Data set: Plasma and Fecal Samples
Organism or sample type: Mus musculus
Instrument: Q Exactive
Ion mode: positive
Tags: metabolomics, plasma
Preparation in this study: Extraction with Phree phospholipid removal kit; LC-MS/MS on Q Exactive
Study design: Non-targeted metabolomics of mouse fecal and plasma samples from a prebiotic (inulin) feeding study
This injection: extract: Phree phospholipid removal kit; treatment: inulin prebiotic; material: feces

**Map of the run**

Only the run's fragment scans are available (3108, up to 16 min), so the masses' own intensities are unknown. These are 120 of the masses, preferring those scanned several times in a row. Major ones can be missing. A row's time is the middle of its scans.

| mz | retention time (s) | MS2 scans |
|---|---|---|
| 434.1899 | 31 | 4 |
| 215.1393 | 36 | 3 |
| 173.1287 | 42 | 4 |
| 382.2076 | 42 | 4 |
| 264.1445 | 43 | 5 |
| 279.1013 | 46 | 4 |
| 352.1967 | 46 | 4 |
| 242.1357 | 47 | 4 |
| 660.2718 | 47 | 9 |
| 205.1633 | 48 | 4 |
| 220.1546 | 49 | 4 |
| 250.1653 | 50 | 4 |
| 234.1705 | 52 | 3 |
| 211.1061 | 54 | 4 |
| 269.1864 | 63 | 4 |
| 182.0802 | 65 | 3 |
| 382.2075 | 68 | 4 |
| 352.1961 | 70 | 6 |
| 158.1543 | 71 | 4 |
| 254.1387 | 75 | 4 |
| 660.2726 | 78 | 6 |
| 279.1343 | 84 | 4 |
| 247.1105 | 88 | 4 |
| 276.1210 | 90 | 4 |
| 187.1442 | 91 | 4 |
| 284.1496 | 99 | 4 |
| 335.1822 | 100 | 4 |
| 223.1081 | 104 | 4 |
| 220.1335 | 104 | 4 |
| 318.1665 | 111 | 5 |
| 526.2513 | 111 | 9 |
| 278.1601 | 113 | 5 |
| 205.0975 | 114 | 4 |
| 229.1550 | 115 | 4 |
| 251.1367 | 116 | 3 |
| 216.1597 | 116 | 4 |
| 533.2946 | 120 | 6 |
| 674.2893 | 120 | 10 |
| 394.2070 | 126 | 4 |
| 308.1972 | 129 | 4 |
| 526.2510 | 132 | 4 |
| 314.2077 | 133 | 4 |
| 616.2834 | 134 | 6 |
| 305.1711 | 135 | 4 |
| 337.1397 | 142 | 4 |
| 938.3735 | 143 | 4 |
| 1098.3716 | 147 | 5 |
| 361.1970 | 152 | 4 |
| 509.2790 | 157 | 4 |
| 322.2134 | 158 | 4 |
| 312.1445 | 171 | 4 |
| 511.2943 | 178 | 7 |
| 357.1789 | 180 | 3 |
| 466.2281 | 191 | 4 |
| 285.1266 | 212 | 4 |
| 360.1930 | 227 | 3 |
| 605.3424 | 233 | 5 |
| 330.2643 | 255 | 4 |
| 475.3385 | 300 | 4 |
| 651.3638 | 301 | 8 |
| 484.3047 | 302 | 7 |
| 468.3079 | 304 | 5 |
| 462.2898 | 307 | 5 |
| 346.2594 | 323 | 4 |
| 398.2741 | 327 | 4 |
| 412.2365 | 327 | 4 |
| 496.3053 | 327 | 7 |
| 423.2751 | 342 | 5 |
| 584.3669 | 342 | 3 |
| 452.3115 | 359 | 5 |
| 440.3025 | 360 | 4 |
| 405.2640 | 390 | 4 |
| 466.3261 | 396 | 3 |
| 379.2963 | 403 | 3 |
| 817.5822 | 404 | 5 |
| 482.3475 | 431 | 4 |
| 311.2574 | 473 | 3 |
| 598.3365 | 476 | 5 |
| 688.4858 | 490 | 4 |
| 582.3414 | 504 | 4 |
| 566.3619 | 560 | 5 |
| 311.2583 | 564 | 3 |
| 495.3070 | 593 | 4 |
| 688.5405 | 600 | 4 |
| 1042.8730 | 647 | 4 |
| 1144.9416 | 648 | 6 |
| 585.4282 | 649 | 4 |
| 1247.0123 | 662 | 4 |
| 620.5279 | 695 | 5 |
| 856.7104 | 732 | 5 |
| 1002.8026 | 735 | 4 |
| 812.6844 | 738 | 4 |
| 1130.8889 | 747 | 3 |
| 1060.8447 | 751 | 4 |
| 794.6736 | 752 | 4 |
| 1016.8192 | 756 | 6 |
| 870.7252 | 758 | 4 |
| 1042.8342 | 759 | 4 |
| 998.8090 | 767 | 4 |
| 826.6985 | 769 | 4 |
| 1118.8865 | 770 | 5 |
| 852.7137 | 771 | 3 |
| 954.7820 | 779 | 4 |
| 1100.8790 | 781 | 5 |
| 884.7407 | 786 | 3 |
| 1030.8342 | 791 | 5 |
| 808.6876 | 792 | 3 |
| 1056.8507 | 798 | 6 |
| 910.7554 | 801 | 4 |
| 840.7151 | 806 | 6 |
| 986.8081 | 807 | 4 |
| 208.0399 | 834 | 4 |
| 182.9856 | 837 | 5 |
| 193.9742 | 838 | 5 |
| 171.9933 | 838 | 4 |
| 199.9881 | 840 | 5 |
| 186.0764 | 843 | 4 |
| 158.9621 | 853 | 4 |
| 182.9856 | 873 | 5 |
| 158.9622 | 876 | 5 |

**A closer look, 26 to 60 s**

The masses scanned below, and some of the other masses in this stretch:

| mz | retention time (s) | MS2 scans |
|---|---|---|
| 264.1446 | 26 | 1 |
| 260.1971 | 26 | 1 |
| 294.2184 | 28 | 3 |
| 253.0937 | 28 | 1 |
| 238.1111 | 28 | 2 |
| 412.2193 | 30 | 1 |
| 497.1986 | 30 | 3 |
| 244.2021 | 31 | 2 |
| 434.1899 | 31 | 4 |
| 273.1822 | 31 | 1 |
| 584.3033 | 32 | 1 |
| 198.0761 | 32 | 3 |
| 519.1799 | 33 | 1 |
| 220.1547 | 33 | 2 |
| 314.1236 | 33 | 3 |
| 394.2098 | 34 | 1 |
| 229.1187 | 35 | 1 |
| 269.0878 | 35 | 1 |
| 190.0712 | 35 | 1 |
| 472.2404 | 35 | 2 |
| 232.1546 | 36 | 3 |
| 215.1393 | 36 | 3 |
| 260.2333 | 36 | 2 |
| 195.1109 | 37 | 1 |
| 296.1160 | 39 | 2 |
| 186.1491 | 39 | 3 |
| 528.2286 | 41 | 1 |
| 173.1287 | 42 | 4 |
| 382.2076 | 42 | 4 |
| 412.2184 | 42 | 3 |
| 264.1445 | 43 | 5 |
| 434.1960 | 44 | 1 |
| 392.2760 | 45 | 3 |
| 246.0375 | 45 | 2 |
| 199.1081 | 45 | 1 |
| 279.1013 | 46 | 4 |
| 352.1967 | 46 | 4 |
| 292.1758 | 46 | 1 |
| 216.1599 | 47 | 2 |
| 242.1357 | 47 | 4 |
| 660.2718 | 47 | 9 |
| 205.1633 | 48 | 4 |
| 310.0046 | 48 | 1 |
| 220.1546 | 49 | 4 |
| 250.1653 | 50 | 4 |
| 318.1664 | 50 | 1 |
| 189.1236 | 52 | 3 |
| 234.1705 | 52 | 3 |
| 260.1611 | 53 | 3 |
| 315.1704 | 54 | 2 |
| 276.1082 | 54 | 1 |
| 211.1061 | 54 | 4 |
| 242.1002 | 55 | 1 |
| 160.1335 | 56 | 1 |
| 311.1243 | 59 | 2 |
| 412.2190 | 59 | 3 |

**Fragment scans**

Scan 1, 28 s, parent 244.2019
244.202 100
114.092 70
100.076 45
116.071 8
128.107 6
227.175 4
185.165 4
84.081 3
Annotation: Composition C12H26N3O2+; not identified further. Class: Carboxylic acids and derivatives.
Fragment ions: m/z 84.081 C5H10N+; m/z 100.076 C5H10NO+; m/z 114.092 C6H12NO+; m/z 116.071 C5H10NO2+; m/z 128.107 C7H14NO+; m/z 185.165 C10H21N2O+ (loss of C2H5NO); m/z 227.175 C12H23N2O2+ (loss of NH3); m/z 244.202 C12H26N3O2+ precursor

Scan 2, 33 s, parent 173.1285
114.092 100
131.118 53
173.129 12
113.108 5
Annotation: Composition C8H17N2O2+; not identified further. Class: Carboxylic acids and derivatives.
Fragment ions: m/z 113.108 C6H13N2+ (loss of C2H4O2); m/z 114.092 C6H12NO+ (loss of C2H5NO); m/z 131.118 C6H15N2O+ (loss of C2H2O); m/z 173.129 C8H17N2O2+ precursor

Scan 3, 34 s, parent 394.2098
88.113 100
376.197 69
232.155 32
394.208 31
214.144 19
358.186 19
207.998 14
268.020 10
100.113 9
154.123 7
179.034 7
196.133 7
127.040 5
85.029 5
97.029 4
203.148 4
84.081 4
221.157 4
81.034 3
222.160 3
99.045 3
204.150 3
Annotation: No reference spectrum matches. No confident formula. By mass alone: 154.123 C9H16NO+, 127.040 C6H7O3+, 100.113 C6H14N+, 88.113 C5H14N+, 85.029 C4H5O2+.

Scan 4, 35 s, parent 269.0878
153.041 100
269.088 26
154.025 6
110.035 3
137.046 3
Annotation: Likely formula C10H12N4O5 ([M+H]+, ion C10H13N4O5+).
Possible structures for C10H12N4O5 [M+H]+ (probability): O=c1[nH]c(=O)c2ncn(C3CC(O)C(CO)O3)c2[nH]1: 6%; xanthosine, O=c1nc(O)c2c(ncn2C2CC(O)C(CO)O2)[nH]1: 4%; something else: 90%
Fragment ions: m/z 153.041 C5H5N4O2+; m/z 154.025 C5H4N3O3+; m/z 269.088 C10H13N4O5+ precursor

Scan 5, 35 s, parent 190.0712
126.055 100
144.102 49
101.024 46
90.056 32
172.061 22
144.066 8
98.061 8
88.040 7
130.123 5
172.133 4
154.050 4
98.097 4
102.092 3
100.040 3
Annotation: Tentatively 4-(1-carboxyethylamino)-4-oxobutanoic acid, CC(NC(=O)CCC(=O)O)C(=O)O (C7H11NO5, [M+H]+). Class: Carboxylic acids and derivatives.
Possible structures for C7H11NO5 [M+H]+ (probability): 4-(1-carboxyethylamino)-4-oxobutanoic acid, CC(NC(=O)CCC(=O)O)C(=O)O: 61%; something else: 39%
Fragment ions: m/z 88.040 C3H6NO2+; m/z 90.056 C3H8NO2+; m/z 98.061 C5H8NO+ (loss of C2H4O4); m/z 101.024 C4H5O3+ (loss of C3H7NO2); m/z 126.055 C6H8NO2+ (loss of CH2O2 + H2O); m/z 144.066 C6H10NO3+ (loss of CH2O2); m/z 172.061 C7H10NO4+ (loss of H2O)

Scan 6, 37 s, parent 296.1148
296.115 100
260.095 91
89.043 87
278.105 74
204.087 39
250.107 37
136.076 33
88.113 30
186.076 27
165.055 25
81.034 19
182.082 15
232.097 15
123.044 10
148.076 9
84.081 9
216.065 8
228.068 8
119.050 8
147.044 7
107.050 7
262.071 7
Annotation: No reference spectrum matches. No confident formula. Mass differences fit H2O to 278.105. By mass alone: 136.076 C8H10NO+, 123.044 C7H7O2+, 107.050 C7H7O+, 88.113 C5H14N+, 84.081 C5H10N+, 81.034 C5H5O+.

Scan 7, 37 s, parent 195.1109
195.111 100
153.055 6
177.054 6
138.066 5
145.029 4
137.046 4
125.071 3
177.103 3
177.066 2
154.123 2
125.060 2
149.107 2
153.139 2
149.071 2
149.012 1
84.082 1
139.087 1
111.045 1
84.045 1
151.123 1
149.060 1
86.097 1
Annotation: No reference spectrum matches. No confident formula. By mass alone: 151.123 C9H15N2+, 149.107 C9H13N2+, 139.087 C7H11N2O+, 138.066 C6H8N3O+, 137.046 C5H5N4O+, 86.097 C5H12N+, 84.082 C5H10N+, 84.045 C4H6NO+.

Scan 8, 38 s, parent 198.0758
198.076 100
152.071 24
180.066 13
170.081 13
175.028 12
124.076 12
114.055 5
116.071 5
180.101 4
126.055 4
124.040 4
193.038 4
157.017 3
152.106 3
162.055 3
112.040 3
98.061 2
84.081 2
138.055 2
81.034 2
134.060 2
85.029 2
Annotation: Composition C9H12NO4+; not identified further.
Fragment ions: m/z 81.034 C5H5O+; m/z 84.081 C5H10N+; m/z 85.029 C4H5O2+; m/z 98.061 C5H8NO+; m/z 112.040 C5H6NO2+ (loss of C4H6O2); m/z 114.055 C5H8NO2+ (loss of C4H4O2); m/z 116.071 C5H10NO2+ (loss of C4H2O2); m/z 124.040 C6H6NO2+ (loss of C3H6O2); m/z 124.076 C7H10NO+ (loss of C2H2O3); m/z 126.055 C6H8NO2+ (loss of C3H4O2); m/z 134.060 C8H8NO+ (loss of CH2O2 + H2O); m/z 138.055 C7H8NO2+ (loss of C2H4O2); m/z 152.071 C8H10NO2+ (loss of CH2O2); m/z 162.055 C9H8NO2+ (loss of 2 H2O); m/z 170.081 C8H12NO3+ (loss of CO); m/z 180.066 C9H10NO3+ (loss of H2O); m/z 198.076 C9H12NO4+ precursor

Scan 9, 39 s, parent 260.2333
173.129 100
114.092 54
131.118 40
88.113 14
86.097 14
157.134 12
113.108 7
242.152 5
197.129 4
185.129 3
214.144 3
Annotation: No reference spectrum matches. Formula candidates: C13H30N3O2+, score 0.36. By mass alone: 131.118 C6H15N2O+, 114.092 C6H12NO+, 113.108 C6H13N2+, 88.113 C5H14N+, 86.097 C5H12N+.

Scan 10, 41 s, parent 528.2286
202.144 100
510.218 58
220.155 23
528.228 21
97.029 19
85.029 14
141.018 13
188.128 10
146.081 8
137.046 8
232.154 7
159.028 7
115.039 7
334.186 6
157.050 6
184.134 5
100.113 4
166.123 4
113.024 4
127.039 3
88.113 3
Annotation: Likely formula C21H37NO14 ([M+H]+, ion C21H38NO14+).
Fragment ions: m/z 85.029 C4H5O2+; m/z 97.029 C5H5O2+; m/z 100.113 C6H14N+; m/z 113.024 C5H5O3+; m/z 115.039 C5H7O3+; m/z 141.018 C6H5O4+; m/z 146.081 C6H12NO3+; m/z 157.050 C7H9O4+; m/z 159.028 C6H7O5+; m/z 166.123 C10H16NO+; m/z 184.134 C10H18NO2+; m/z 188.128 C9H18NO3+; m/z 202.144 C10H20NO3+; m/z 220.155 C10H22NO4+; m/z 232.154 C11H22NO4+; m/z 334.186 C15H28NO7+; m/z 510.218 C21H36NO13+ (loss of H2O); m/z 528.228 C21H38NO14+ precursor

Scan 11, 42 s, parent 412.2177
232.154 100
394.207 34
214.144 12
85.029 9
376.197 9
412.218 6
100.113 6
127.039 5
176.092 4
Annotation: Tentative composition C17H34NO10+. Class: Organooxygen compounds.
Fragment ions: m/z 85.029 C4H5O2+; m/z 100.113 C6H14N+; m/z 127.039 C6H7O3+; m/z 214.144 C11H20NO3+; m/z 232.154 C11H22NO4+; m/z 376.197 C17H30NO8+ (loss of 2 H2O); m/z 394.207 C17H32NO9+ (loss of H2O); m/z 412.218 C17H34NO10+ precursor

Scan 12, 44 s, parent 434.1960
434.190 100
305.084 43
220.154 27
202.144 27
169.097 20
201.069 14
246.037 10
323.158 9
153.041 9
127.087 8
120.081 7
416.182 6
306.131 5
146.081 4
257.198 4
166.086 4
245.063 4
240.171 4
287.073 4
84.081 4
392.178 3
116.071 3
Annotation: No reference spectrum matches. No confident formula. By mass alone: 146.081 C6H12NO3+, 127.087 C6H11N2O+, 120.081 C8H10N+, 116.071 C5H10NO2+, 84.081 C5H10N+.

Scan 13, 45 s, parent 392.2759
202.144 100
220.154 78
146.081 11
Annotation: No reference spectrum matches. Formula candidates: C18H38N3O6+, score 0.79. Under C18H38N3O6+: assigned ions: 220.154 C10H22NO4+, 202.144 C10H20NO3+, 146.081 C6H12NO3+.

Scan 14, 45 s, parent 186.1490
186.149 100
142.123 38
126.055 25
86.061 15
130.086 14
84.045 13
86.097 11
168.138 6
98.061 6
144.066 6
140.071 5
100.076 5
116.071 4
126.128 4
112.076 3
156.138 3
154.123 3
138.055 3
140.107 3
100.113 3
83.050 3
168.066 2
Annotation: Composition C10H20NO2+; not identified further.
Fragment ions: m/z 83.050 C5H7O+; m/z 84.045 C4H6NO+; m/z 86.061 C4H8NO+; m/z 86.097 C5H12N+; m/z 98.061 C5H8NO+ (loss of C5H12O); m/z 100.076 C5H10NO+ (loss of C5H10O); m/z 100.113 C6H14N+ (loss of C4H6O2); m/z 112.076 C6H10NO+ (loss of C4H10O); m/z 116.071 C5H10NO2+ (loss of C5H10); m/z 126.128 C8H16N+ (loss of C2H4O2); m/z 130.086 C6H12NO2+ (loss of C4H8); m/z 140.107 C8H14NO+ (loss of C2H6O); m/z 142.123 C8H16NO+ (loss of C2H4O); m/z 154.123 C9H16NO+ (loss of CH4O); m/z 156.138 C9H18NO+ (loss of CH2O); m/z 168.138 C10H18NO+ (loss of H2O); m/z 186.149 C10H20NO2+ precursor

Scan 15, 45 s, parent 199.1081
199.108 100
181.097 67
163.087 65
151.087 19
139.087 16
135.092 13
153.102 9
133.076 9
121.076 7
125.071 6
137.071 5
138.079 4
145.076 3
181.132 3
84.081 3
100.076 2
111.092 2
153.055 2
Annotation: Likely formula C9H14N2O3 ([M+H]+, ion C9H15N2O3+).
Possible structures for C9H14N2O3 [M+H]+ (probability): 2-Methyl-3-(2',3',4'-trihydroxybutyl)pyrazine, Cc1nccnc1CC(O)C(O)CO: 14%; Cc1cnc(C)c(C(O)C(O)CO)n1 (in silico): 4%; something else: 82%
Fragment ions: m/z 121.076 C7H9N2+ (loss of C2H6O3); m/z 125.071 C6H9N2O+ (loss of C3H6O2); m/z 133.076 C8H9N2+; m/z 135.092 C8H11N2+ (loss of CH2O2 + H2O); m/z 137.071 C7H9N2O+ (loss of C2H6O2); m/z 139.087 C7H11N2O+ (loss of C2H4O2); m/z 145.076 C9H9N2+ (loss of 3 H2O); m/z 151.087 C8H11N2O+ (loss of CH4O2); m/z 153.102 C8H13N2O+ (loss of CH2O2); m/z 163.087 C9H11N2O+ (loss of 2 H2O); m/z 181.097 C9H13N2O2+ (loss of H2O); m/z 199.108 C9H15N2O3+ precursor

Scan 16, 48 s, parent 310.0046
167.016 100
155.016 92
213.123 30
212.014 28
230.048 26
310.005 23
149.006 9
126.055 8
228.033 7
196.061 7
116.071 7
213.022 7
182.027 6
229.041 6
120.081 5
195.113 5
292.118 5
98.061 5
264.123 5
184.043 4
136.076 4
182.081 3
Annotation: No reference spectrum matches. No confident formula. Mass differences fit SO3 to 230.048.

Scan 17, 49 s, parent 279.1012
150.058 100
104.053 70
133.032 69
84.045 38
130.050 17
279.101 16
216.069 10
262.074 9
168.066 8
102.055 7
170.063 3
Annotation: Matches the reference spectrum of gamma-Glutamylmethionine. Formula C10H18N2O5S, ion [M+H]+, structure CSCCC(NC(=O)CCC(N)C(=O)O)C(=O)O.
Fragment ions: m/z 84.045 C4H6NO+; m/z 102.055 C4H8NO2+; m/z 104.053 C4H10NS+; m/z 130.050 C5H8NO3+; m/z 133.032 C5H9O2S+; m/z 150.058 C5H12NO2S+; m/z 168.066 C8H10NO3+; m/z 170.063 C8H12NOS+; m/z 216.069 C9H14NO3S+ (loss of CH5NO2); m/z 262.074 C10H16NO5S+ (loss of NH3); m/z 279.101 C10H19N2O5S+ precursor

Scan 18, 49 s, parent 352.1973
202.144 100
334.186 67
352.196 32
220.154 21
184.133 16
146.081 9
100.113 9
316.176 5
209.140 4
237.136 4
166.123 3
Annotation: Likely formula C15H29NO8 ([M+H]+, ion C15H30NO8+).
Fragment ions: m/z 100.113 C6H14N+; m/z 146.081 C6H12NO3+; m/z 184.133 C10H18NO2+; m/z 202.144 C10H20NO3+; m/z 220.154 C10H22NO4+; m/z 316.176 C15H26NO6+ (loss of 2 H2O); m/z 334.186 C15H28NO7+ (loss of H2O); m/z 352.196 C15H30NO8+ precursor

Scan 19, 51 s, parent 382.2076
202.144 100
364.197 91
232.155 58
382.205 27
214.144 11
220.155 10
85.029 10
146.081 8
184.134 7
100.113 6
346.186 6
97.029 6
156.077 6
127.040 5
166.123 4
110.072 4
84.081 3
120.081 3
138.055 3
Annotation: Likely formula C16H31NO9 ([M+H]+, ion C16H32NO9+). Class: Organooxygen compounds.
Fragment ions: m/z 85.029 C4H5O2+; m/z 97.029 C5H5O2+; m/z 100.113 C6H14N+; m/z 127.040 C6H7O3+; m/z 146.081 C6H12NO3+; m/z 166.123 C10H16NO+; m/z 184.134 C10H18NO2+; m/z 202.144 C10H20NO3+; m/z 214.144 C11H20NO3+; m/z 220.155 C10H22NO4+; m/z 232.155 C11H22NO4+; m/z 346.186 C16H28NO7+ (loss of 2 H2O); m/z 364.197 C16H30NO8+ (loss of H2O); m/z 382.205 C16H32NO9+ precursor

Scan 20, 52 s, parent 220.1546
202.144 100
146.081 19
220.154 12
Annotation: Composition C10H22NO4+; not identified further.
Fragment ions: m/z 146.081 C6H12NO3+ (loss of C4H10O); m/z 202.144 C10H20NO3+ (loss of H2O); m/z 220.154 C10H22NO4+ precursor

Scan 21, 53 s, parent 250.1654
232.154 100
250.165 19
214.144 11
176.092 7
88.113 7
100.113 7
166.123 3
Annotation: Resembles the [M+H]+ spectrum of *NC(C=O)C(O)C(O)C(O)CO with * = one 10:1 alkyl chain (m/z 318.2275); the precursor differs by -C5H8. Formula C11H23NO5, [M+H]+. The scaffold is a hypothesis.
Fragment ions: m/z 88.113 C5H14N+; m/z 100.113 C6H14N+; m/z 166.123 C10H16NO+; m/z 176.092 C7H14NO4+ (loss of C4H10O); m/z 214.144 C11H20NO3+ (loss of 2 H2O); m/z 232.154 C11H22NO4+ (loss of H2O); m/z 250.165 C11H24NO5+ precursor

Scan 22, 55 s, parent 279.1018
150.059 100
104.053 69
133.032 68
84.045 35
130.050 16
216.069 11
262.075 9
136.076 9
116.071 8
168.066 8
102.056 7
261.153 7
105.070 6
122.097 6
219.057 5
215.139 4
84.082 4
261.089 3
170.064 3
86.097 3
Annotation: Level 2: gamma-Glutamylmethionine | C10H18N2O5S | [M+H]+ | CSCCC(NC(=O)CCC(N)C(=O)O)C(=O)O. (Organic acids and derivatives > Carboxylic acids and derivatives).
Fragment ions: m/z 84.045 C4H6NO+; m/z 102.056 C4H8NO2+; m/z 104.053 C4H10NS+; m/z 130.050 C5H8NO3+; m/z 133.032 C5H9O2S+; m/z 150.059 C5H12NO2S+; m/z 168.066 C8H10NO3+; m/z 170.064 C8H12NOS+; m/z 216.069 C9H14NO3S+ (loss of CH5NO2); m/z 262.075 C10H16NO5S+ (loss of NH3)

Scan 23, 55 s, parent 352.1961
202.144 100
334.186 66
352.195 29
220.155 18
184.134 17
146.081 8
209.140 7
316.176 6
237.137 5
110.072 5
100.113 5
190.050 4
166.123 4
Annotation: Likely formula C15H29NO8 ([M+H]+, ion C15H30NO8+).
Fragment ions: m/z 100.113 C6H14N+; m/z 146.081 C6H12NO3+; m/z 184.134 C10H18NO2+; m/z 202.144 C10H20NO3+; m/z 220.155 C10H22NO4+; m/z 316.176 C15H26NO6+ (loss of 2 H2O); m/z 334.186 C15H28NO7+ (loss of H2O); m/z 352.195 C15H30NO8+ precursor

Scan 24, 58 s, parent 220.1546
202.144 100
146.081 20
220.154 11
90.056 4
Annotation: Composition C10H22NO4+; not identified further.
Fragment ions: m/z 90.056 C3H8NO2+; m/z 146.081 C6H12NO3+ (loss of C4H10O); m/z 202.144 C10H20NO3+ (loss of H2O); m/z 220.154 C10H22NO4+ precursor

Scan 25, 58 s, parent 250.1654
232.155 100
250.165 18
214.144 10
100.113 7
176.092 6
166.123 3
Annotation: Likely formula C11H23NO5 ([M+H]+, ion C11H24NO5+).
Possible structures for C11H23NO5 [M+H]+ (probability): 3,4,5,6-tetrahydroxy-2-(pentylamino)hexanal, CCCCCNC(C=O)C(O)C(O)C(O)CO: 9%; CC(C)CCNCC1OC(O)(CO)C(O)C1O: 4%; CC(C)CCNC(C=O)C(O)C(O)C(O)CO (in silico): 3%; something else: 84%
Fragment ions: m/z 100.113 C6H14N+; m/z 176.092 C7H14NO4+ (loss of C4H10O); m/z 214.144 C11H20NO3+ (loss of 2 H2O); m/z 232.155 C11H22NO4+ (loss of H2O); m/z 250.165 C11H24NO5+ precursor

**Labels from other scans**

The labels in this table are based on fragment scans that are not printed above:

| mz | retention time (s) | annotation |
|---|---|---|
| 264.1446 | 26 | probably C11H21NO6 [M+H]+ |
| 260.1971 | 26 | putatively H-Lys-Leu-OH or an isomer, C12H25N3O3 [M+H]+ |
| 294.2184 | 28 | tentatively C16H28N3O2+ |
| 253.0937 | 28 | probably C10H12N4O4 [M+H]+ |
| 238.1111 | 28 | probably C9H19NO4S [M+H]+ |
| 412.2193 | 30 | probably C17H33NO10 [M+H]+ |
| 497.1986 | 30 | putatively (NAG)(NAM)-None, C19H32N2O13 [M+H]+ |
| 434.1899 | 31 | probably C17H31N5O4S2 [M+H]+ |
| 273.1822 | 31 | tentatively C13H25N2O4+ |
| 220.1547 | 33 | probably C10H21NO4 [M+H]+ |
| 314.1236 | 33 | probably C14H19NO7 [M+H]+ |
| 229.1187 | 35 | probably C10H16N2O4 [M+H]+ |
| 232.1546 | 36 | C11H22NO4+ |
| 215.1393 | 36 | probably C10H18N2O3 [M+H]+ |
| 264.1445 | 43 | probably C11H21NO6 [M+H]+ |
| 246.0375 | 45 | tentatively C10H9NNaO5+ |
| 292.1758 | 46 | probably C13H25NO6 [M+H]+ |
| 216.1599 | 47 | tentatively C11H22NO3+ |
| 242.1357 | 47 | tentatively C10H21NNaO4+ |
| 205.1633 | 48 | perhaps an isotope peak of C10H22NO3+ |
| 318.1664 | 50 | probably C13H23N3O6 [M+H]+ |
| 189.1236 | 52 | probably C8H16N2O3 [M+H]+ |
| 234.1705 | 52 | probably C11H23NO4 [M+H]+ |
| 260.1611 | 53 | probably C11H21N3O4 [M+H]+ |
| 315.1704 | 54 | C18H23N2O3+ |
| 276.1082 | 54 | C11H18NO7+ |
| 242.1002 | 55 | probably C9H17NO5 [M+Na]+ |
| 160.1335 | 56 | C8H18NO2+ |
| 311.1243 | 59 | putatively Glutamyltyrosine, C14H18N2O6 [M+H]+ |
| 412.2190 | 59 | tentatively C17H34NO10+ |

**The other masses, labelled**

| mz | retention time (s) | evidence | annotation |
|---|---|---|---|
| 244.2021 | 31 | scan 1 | C12H26N3O2+ |
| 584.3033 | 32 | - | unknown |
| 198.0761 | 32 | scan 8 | C9H12NO4+ |
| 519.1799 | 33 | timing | probably [M+Na]+ of the molecule that gives 497.1986 (putatively (NAG)(NAM)-None) |
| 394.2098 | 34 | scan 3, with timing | probably [M+H-H2O]+ of the molecule that gives 412.2193 (C17H33NO10) |
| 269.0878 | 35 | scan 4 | probably C10H12N4O5 [M+H]+ |
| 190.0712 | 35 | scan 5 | tentatively 4-(1-carboxyethylamino)-4-oxobutanoic acid, C7H11NO5 [M+H]+ |
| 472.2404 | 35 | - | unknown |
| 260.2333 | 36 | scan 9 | unknown |
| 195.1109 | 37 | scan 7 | unknown |
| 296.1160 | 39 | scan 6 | unknown |
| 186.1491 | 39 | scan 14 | C10H20NO2+ |
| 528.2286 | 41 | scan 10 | probably C21H37NO14 [M+H]+ |
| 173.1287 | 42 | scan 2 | C8H17N2O2+ |
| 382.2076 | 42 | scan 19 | probably C16H31NO9 [M+H]+ |
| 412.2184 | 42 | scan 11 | tentatively C17H34NO10+ |
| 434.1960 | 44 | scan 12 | unknown |
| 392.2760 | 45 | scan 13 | unknown |
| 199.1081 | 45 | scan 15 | probably C9H14N2O3 [M+H]+ |
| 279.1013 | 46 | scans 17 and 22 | putatively gamma-Glutamylmethionine, C10H18N2O5S [M+H]+ |
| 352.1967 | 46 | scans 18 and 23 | probably C15H29NO8 [M+H]+ |
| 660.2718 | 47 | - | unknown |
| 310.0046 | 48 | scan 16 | unknown |
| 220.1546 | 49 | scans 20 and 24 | C10H22NO4+ |
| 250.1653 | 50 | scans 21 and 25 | probably C11H23NO5 [M+H]+ |
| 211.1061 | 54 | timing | probably [M+Na]+ of the molecule that gives 189.1236 (C8H16N2O3) |

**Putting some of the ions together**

- At 30 s, 2 masses probably come from one molecule, C17H33NO10: 412.2193 [M+H]+ and 394.2098 [M+H-H2O]+.
- At 30 s, 2 masses probably come from one molecule, putatively (NAG)(NAM)-None (C19H32N2O13): 497.1986 [M+H]+ and 519.1799 [M+Na]+.
- At 52 s, 2 masses probably come from one molecule, C8H16N2O3: 189.1236 [M+H]+ and 211.1061 [M+Na]+.